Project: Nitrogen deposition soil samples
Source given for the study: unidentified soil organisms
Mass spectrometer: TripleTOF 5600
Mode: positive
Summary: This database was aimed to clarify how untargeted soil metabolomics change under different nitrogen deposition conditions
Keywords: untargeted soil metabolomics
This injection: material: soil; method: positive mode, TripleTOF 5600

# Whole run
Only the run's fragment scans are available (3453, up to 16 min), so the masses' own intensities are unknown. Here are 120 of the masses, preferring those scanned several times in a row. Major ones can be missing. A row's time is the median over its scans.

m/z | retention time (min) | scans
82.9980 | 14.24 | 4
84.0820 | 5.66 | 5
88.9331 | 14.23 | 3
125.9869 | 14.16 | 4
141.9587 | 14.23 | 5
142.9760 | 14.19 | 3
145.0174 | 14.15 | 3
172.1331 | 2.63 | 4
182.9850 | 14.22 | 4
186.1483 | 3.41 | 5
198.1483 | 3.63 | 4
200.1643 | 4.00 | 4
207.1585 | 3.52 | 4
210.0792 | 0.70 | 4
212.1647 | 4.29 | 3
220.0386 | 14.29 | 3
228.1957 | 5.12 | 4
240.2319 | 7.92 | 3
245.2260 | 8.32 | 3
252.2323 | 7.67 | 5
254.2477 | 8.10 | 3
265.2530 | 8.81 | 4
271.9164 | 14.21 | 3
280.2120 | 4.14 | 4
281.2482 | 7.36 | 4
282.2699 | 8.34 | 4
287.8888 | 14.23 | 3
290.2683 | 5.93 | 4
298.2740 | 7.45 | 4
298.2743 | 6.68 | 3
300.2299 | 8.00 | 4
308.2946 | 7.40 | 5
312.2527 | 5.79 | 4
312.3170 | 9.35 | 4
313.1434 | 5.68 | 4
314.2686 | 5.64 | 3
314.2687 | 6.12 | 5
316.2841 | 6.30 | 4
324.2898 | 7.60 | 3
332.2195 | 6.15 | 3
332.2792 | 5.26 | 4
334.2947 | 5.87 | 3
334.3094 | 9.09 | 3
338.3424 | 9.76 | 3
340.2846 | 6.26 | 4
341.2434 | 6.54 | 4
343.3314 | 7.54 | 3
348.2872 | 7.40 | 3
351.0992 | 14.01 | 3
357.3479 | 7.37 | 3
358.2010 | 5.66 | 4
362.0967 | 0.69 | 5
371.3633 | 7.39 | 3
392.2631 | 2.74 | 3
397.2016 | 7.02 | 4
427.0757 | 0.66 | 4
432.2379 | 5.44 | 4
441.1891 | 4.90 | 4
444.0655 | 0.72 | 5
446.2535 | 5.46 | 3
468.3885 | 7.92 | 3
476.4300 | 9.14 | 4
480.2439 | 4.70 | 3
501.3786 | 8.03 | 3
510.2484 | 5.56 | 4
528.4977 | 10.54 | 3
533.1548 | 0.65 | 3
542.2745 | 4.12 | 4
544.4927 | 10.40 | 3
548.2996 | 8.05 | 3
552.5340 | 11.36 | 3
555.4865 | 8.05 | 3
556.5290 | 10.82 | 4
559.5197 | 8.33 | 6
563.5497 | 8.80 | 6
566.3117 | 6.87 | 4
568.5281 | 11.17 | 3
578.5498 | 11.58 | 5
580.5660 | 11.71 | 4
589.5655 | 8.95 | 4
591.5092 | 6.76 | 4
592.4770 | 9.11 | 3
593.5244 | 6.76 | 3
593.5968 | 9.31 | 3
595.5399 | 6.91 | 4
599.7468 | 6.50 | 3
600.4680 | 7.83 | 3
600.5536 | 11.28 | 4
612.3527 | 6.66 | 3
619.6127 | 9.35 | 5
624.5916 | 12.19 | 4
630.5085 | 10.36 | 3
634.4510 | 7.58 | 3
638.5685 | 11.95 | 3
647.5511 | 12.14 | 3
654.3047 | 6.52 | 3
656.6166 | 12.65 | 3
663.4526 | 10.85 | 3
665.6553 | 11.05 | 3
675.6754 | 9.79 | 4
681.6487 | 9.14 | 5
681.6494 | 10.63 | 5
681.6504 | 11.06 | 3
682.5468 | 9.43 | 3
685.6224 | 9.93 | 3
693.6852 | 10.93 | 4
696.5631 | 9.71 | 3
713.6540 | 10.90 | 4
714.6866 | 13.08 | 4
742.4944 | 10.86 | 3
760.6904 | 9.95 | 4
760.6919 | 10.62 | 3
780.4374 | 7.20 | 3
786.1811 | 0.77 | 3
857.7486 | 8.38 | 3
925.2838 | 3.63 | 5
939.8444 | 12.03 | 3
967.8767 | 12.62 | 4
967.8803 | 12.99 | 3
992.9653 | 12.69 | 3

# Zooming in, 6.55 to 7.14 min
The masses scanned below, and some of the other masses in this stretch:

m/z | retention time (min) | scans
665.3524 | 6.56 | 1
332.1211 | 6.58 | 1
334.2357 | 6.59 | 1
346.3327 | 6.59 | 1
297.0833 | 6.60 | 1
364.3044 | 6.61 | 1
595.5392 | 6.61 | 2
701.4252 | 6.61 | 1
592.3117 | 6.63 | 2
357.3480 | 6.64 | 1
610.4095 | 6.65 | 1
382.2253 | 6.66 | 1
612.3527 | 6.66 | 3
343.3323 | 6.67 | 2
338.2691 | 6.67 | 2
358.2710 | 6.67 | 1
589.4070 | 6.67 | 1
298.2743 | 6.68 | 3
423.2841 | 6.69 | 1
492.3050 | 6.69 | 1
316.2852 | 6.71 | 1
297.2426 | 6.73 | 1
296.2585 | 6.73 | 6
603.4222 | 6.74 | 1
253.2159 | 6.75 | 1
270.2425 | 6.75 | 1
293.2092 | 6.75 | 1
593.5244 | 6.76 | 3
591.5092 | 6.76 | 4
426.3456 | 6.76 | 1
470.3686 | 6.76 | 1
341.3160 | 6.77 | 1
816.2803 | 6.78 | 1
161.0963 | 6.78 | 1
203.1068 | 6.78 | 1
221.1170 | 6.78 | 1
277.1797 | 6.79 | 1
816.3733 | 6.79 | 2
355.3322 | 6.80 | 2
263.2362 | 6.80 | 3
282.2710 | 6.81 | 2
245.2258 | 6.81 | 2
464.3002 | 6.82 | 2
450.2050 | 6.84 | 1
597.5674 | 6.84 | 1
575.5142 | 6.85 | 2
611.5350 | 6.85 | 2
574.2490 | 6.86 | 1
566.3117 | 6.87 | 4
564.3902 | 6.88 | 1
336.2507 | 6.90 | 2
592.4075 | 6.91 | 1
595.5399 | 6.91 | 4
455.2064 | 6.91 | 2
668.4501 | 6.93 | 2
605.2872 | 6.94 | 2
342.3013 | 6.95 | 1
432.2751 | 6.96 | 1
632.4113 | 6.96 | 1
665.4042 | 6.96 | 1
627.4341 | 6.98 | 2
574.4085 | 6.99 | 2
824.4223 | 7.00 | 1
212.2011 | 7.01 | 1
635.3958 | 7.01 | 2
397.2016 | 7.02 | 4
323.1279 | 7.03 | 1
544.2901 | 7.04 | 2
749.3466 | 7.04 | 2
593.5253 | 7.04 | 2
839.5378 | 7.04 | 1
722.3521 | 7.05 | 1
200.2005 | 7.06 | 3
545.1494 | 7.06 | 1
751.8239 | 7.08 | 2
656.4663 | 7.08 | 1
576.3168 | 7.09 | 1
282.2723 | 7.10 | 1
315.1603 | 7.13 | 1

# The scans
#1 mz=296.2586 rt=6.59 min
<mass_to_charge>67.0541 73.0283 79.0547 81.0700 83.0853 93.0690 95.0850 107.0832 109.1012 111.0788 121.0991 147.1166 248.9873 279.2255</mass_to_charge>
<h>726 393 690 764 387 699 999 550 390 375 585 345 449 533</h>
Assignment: Composition C18H34NO2+; not identified further. Estimated probability 0.98.
Peak formulas, by exact mass: 147.1166 C11H15+; 109.1012 C8H13+; 95.0850 C7H11+; 93.0690 C7H9+; 83.0853 C6H11+; 81.0700 C6H9+; 79.0547 C6H7+; 73.0283 C3H5O2+; 67.0541 C5H7+

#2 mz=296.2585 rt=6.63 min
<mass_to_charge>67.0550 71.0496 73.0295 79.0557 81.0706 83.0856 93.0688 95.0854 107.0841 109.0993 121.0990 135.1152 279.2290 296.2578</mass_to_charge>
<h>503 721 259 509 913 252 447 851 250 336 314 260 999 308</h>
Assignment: Ion formula probably C18H34NO2+. A better scan would help confirm this.

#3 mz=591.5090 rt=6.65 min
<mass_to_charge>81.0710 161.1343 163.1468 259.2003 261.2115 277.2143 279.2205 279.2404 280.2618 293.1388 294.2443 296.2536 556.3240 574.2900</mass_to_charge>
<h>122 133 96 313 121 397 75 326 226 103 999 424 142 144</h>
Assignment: Ion formula probably C36H67N2O4+. Another ion of the same compound would help confirm this. Estimated probability 0.81.
Peak formulas, by exact mass: 294.2443 C18H32NO2+; 280.2618 C18H34NO+; 277.2143 C18H29O2+; 259.2003 C13H27N2O3+

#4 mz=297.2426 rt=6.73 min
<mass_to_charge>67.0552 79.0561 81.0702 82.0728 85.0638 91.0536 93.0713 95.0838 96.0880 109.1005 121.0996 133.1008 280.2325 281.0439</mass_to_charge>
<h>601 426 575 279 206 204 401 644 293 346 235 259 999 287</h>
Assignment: Composition C18H33O3+; not identified further. Much of the strong signal is not assigned to this ion.

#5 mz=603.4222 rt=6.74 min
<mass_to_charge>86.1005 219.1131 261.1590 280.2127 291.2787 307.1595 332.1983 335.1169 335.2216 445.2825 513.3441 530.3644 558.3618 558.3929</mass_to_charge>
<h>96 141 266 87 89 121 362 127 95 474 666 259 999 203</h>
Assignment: Precursor loses C2H7N to 558.3618.

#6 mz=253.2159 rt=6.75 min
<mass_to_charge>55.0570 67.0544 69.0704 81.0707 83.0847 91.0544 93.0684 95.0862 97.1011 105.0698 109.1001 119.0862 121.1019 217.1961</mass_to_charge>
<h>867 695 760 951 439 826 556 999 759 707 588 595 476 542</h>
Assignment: Composition C16H29O2+; not identified further. Estimated probability 1.00. Class: Fatty Acyls.
Peak formulas, by exact mass: 217.1961 C16H25+; 121.1019 C9H13+; 119.0862 C9H11+; 109.1001 C8H13+; 105.0698 C8H9+; 97.1011 C7H13+; 95.0862 C7H11+; 91.0544 C7H7+; 83.0847 C6H11+; 81.0707 C6H9+; 69.0704 C5H9+; 67.0544 C5H7+

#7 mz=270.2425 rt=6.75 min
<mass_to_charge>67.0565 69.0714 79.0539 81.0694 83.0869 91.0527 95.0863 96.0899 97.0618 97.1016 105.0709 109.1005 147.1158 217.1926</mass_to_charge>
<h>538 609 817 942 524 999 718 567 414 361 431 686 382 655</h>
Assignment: Composition C16H32NO2+; not identified further. A better scan would help confirm this.

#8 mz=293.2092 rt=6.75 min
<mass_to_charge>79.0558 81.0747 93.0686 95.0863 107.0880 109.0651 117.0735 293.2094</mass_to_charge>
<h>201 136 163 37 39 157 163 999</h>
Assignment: Ion formula probably C18H29O3+. A better scan would help confirm this.

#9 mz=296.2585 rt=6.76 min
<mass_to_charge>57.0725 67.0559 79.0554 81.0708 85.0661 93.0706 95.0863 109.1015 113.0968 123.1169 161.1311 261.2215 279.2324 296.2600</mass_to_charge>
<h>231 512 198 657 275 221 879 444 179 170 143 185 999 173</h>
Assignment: Composition C18H34NO2+; not identified further. Estimated probability 0.98.
Peak formulas, by exact mass: 296.2600 C18H34NO2+ (precursor); 279.2324 C18H31O2+; 261.2215 C18H29O+; 123.1169 C9H15+; 113.0968 C7H13O+; 109.1015 C8H13+; 95.0863 C7H11+; 93.0706 C7H9+; 81.0708 C6H9+

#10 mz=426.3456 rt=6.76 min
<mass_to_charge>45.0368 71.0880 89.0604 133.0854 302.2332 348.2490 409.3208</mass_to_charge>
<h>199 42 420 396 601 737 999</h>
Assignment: Precursor loses NH3 to 409.3208. Fragments with one fitting formula: 89.0604 C4H9O2+. Often a marker: 89.0604 (polyethylene glycol unit); isomers are possible.

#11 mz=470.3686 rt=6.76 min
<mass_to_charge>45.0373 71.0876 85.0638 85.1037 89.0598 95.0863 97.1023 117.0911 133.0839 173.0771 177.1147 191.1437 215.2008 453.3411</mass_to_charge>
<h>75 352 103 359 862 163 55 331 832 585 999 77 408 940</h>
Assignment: Composition C23H52NO8+; not identified further. Estimated probability 0.99. Class: Organooxygen compounds.
Peak formulas, by exact mass: 453.3411 C23H49O8+; 215.2008 C13H27O2+; 191.1437 C13H19O+; 177.1147 C11H15NO+•; 117.0911 C6H13O2+; 95.0863 C7H11+; 89.0598 C4H9O2+; 85.0638 C5H9O+

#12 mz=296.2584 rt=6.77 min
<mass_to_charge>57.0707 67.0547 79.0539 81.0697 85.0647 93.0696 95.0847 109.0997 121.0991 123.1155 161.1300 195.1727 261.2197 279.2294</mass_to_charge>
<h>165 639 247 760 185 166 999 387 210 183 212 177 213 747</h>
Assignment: Composition C18H34NO2+; not identified further. Estimated probability 1.00.
Peak formulas, by exact mass: 261.2197 C18H29O+; 95.0847 C7H11+; 93.0696 C7H9+; 85.0647 C5H9O+; 81.0697 C6H9+; 79.0539 C6H7+; 67.0547 C5H7+; 57.0707 C4H9+

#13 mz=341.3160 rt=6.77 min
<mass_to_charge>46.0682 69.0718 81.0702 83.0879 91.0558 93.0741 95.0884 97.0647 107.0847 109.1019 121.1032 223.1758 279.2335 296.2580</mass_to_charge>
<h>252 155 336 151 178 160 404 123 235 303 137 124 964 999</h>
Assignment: Precursor loses C2H7N to 296.2580. Fragments with one fitting formula: 109.1019 C8H13+, 81.0702 C6H9+.

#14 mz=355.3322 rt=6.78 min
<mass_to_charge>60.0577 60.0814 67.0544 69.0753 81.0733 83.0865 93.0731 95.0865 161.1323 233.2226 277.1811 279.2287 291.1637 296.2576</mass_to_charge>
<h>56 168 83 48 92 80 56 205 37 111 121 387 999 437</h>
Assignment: Ion formula probably C21H43N2O2+. Much of the strong signal is not assigned to this ion.

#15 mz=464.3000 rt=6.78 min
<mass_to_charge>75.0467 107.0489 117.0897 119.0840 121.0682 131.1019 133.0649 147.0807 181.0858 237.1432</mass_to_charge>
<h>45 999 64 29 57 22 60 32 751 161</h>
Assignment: Composition C26H42NO6+; not identified further. Estimated probability 0.99.
Peak formulas, by exact mass: 181.0858 C10H13O3+; 133.0649 C9H9O+; 107.0489 C7H7O+

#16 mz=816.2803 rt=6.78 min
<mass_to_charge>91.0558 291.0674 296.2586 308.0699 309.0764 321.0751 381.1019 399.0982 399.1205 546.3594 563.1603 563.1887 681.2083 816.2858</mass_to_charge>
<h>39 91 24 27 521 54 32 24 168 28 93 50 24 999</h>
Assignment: Ion formula probably C50H42NO10+. Estimated probability 0.65.
Possible structures for C50H38O10 [M+NH4]+ (probability): O=C(Cc1ccccc1)Oc1c(OC(=O)Cc2ccccc2)c(-c2ccc(O)cc2)c(OC(=O)Cc2ccccc2)c(OC(=O)Cc2ccccc2)c1-c1ccc(O)cc1 0.51; not listed 0.49
Peak formulas, by exact mass: 816.2858 C50H42NO10+ (precursor); 563.1603 C41H23O3+; 399.1205 C25H19O5+; 321.0751 C19H13O5+; 309.0764 C18H13O5+

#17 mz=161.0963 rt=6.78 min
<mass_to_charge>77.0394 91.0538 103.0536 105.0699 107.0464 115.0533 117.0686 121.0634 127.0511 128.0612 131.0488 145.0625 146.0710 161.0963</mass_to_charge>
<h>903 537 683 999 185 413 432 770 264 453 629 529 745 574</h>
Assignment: Composition C11H13O+; not identified further. A better scan would help confirm this. Estimated probability 0.97.
Peak formulas, by exact mass: 161.0963 C11H13O+ (precursor); 131.0488 C9H7O+; 128.0612 C10H8+•; 115.0533 C9H7+; 105.0699 C8H9+; 103.0536 C8H7+; 91.0538 C7H7+; 77.0394 C6H5+

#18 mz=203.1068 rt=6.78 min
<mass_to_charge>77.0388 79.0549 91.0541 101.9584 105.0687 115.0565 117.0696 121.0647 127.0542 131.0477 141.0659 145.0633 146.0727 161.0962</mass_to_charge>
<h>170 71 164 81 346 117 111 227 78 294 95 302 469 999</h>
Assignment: Composition C13H15O2+; not identified further. Estimated probability 1.00.
Peak formulas, by exact mass: 161.0962 C11H13O+; 146.0727 C10H10O+•; 127.0542 C10H7+; 121.0647 C8H9O+; 117.0696 C9H9+; 105.0687 C8H9+; 91.0541 C7H7+; 79.0549 C6H7+; 77.0388 C6H5+

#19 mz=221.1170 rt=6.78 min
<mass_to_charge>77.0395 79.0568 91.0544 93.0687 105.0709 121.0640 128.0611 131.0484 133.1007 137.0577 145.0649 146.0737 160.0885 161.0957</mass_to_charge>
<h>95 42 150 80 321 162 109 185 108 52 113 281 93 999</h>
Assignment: Composition C13H17O3+; not identified further. Estimated probability 1.00.
Peak formulas, by exact mass: 161.0957 C11H13O+; 145.0649 C10H9O+; 133.1007 C10H13+; 131.0484 C9H7O+; 128.0611 C10H8+•; 121.0640 C8H9O+; 105.0709 C8H9+; 91.0544 C7H7+; 77.0395 C6H5+

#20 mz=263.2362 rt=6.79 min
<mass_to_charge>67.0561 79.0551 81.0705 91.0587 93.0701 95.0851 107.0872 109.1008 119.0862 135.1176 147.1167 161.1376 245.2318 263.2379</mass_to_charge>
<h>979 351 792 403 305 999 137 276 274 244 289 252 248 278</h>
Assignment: C18H31O+; most likely C18H30O as [M+H]+. No structure assigned. Estimated probability 0.81. Class: Fatty Acyls.
Peak formulas, by exact mass: 263.2379 C18H31O+ (precursor); 147.1167 C11H15+; 135.1176 C10H15+; 119.0862 C9H11+; 109.1008 C8H13+; 95.0851 C7H11+; 93.0701 C7H9+; 81.0705 C6H9+; 79.0551 C6H7+

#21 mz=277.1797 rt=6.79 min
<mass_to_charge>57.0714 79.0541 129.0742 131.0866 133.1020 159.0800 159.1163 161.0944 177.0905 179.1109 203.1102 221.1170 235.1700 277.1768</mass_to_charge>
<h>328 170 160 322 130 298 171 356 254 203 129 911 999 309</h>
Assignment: C17H25O3+; most likely C17H24O3 as [M+H]+. No structure assigned. Estimated probability 0.94.
Peak formulas, by exact mass: 277.1768 C17H25O3+ (precursor); 235.1700 C15H23O2+; 221.1170 C13H17O3+; 177.0905 C11H13O2+; 159.1163 C12H15+; 159.0800 C11H11O+; 133.1020 C10H13+; 79.0541 C6H7+

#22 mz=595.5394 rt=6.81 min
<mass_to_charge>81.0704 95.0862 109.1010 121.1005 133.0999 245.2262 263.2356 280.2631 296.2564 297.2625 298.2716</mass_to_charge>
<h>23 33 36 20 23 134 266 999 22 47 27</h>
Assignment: Ion formula probably C36H71N2O4+. Estimated probability 0.65.
Peak formulas, by exact mass: 280.2631 C18H34NO+; 263.2356 C18H31O+; 245.2262 C18H29+

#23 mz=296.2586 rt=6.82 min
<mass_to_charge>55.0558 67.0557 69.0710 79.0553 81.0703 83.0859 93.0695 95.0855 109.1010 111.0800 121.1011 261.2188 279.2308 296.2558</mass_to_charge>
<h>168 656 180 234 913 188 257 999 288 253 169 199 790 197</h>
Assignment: Composition C18H34NO2+; not identified further. Estimated probability 0.98.
Peak formulas, by exact mass: 296.2558 C18H34NO2+ (precursor); 279.2308 C18H31O2+; 121.1011 C9H13+; 111.0800 C7H11O+; 109.1010 C8H13+; 95.0855 C7H11+; 93.0695 C7H9+; 83.0859 C6H11+; 81.0703 C6H9+

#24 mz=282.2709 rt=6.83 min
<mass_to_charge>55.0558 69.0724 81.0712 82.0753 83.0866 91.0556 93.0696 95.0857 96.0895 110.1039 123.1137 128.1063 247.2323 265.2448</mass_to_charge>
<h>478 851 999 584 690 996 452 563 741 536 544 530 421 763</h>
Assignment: Precursor loses NH3 to 265.2448.

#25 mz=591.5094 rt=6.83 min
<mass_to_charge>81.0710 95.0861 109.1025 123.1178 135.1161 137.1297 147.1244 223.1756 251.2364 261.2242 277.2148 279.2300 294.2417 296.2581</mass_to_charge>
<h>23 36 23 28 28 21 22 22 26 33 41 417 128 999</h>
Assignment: The ion at 296.2581 would be the monomer if this is a proton-bound dimer. Tentative formulas, best first: C36H67N2O4+, score 0.75. Under C36H67N2O4+: fragment formulas: 296.2581 C18H34NO2+, 294.2417 C18H32NO2+, 279.2300 C18H31O2+, 277.2148 C18H29O2+.

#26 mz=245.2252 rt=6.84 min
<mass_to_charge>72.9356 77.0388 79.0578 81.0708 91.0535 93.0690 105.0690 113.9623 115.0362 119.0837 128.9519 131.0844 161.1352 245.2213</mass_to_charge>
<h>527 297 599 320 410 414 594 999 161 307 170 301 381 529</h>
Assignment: Fragments with one fitting formula: 91.0535 C7H7+, 81.0708 C6H9+, 77.0388 C6H5+. Often a marker: 91.0535 (benzyl or tropylium); isomers are possible.

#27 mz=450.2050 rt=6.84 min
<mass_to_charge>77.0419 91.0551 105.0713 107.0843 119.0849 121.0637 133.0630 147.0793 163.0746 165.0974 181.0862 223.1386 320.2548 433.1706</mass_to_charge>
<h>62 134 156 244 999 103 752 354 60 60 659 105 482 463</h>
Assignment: Fragments with one fitting formula: 119.0849 C9H11+, 91.0551 C7H7+.

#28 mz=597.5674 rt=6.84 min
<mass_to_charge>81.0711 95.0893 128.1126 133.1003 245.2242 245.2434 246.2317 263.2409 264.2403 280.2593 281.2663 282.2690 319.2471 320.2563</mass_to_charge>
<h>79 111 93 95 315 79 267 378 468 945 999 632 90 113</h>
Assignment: No confident match or formula.

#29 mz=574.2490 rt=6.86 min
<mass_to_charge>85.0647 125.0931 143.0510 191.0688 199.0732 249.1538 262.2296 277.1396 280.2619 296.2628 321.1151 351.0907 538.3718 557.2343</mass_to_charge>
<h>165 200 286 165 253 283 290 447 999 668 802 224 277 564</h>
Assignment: Not annotated.

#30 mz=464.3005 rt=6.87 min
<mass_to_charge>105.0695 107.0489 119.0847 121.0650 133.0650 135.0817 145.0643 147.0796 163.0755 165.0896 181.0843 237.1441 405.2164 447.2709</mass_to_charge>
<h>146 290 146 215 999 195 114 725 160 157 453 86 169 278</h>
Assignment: Composition C26H42NO6+; not identified further. Estimated probability 0.95.
Peak formulas, by exact mass: 447.2709 C26H39O6+; 163.0755 C10H11O2+; 147.0796 C10H11O+; 145.0643 C10H9O+; 133.0650 C9H9O+; 121.0650 C8H9O+; 119.0847 C9H11+; 107.0489 C7H7O+; 105.0695 C8H9+

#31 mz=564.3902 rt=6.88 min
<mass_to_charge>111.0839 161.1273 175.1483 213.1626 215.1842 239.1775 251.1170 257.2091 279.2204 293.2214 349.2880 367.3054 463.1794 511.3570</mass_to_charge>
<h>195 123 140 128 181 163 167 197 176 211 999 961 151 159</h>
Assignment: Ion formula probably C32H54NO7+.

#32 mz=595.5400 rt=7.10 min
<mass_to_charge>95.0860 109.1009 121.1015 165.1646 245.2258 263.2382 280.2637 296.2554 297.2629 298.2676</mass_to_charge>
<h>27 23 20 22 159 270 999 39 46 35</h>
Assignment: Composition C36H71N2O4+; not identified further. Estimated probability 0.99.
Peak formulas, by exact mass: 280.2637 C18H34NO+; 263.2382 C18H31O+; 245.2258 C18H29+

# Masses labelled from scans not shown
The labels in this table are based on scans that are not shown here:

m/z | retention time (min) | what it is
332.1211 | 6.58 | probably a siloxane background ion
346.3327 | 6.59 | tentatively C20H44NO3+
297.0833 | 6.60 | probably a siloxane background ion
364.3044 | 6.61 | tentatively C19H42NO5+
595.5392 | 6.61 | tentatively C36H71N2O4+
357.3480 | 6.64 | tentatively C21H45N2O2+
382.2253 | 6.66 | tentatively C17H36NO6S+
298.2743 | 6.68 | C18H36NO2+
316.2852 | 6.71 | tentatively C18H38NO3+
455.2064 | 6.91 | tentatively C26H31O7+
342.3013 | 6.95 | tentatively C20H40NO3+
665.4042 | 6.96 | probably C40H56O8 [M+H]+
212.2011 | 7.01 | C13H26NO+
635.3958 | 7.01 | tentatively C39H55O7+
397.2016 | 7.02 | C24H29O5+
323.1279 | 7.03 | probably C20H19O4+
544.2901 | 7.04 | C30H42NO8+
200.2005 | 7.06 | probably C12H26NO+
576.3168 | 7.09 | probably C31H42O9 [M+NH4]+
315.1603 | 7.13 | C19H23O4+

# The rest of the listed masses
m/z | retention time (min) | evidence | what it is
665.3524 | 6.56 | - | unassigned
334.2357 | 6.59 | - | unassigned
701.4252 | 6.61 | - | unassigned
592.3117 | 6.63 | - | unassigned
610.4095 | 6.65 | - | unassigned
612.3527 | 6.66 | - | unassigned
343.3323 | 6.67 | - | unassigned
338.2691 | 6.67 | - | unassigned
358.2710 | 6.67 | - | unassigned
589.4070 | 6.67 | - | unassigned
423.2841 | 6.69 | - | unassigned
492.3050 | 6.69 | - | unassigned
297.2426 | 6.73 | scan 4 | probably C18H33O3+ (the spectrum may be mixed)
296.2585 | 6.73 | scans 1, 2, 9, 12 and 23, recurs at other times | C18H34NO2+ (perhaps background, or a peak's tail)
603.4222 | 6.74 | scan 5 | unassigned
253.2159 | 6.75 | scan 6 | C16H29O2+
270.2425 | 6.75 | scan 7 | probably C16H32NO2+
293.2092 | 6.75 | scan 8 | tentatively C18H29O3+
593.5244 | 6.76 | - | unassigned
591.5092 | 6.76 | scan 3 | tentatively C36H67N2O4+
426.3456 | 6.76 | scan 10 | unassigned
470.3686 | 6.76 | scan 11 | C23H52NO8+
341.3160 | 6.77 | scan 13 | unassigned
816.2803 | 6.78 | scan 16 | tentatively C50H42NO10+
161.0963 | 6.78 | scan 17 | probably C11H13O+
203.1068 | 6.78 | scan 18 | C13H15O2+
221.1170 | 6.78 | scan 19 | C13H17O3+
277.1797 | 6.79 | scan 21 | probably C17H24O3 [M+H]+
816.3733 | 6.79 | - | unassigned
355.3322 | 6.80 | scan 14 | tentatively C21H43N2O2+ (the spectrum may be mixed)
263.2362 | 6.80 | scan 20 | probably C18H30O [M+H]+
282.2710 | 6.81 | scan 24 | unassigned
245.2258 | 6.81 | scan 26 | unassigned
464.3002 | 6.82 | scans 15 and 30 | C26H42NO6+
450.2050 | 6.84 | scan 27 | unassigned
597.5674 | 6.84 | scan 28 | unassigned
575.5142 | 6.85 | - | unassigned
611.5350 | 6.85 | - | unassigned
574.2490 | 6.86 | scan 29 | unassigned
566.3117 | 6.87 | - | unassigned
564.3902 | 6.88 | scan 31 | tentatively C32H54NO7+
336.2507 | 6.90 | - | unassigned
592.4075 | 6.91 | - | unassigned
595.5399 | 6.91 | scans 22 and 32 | tentatively C36H71N2O4+
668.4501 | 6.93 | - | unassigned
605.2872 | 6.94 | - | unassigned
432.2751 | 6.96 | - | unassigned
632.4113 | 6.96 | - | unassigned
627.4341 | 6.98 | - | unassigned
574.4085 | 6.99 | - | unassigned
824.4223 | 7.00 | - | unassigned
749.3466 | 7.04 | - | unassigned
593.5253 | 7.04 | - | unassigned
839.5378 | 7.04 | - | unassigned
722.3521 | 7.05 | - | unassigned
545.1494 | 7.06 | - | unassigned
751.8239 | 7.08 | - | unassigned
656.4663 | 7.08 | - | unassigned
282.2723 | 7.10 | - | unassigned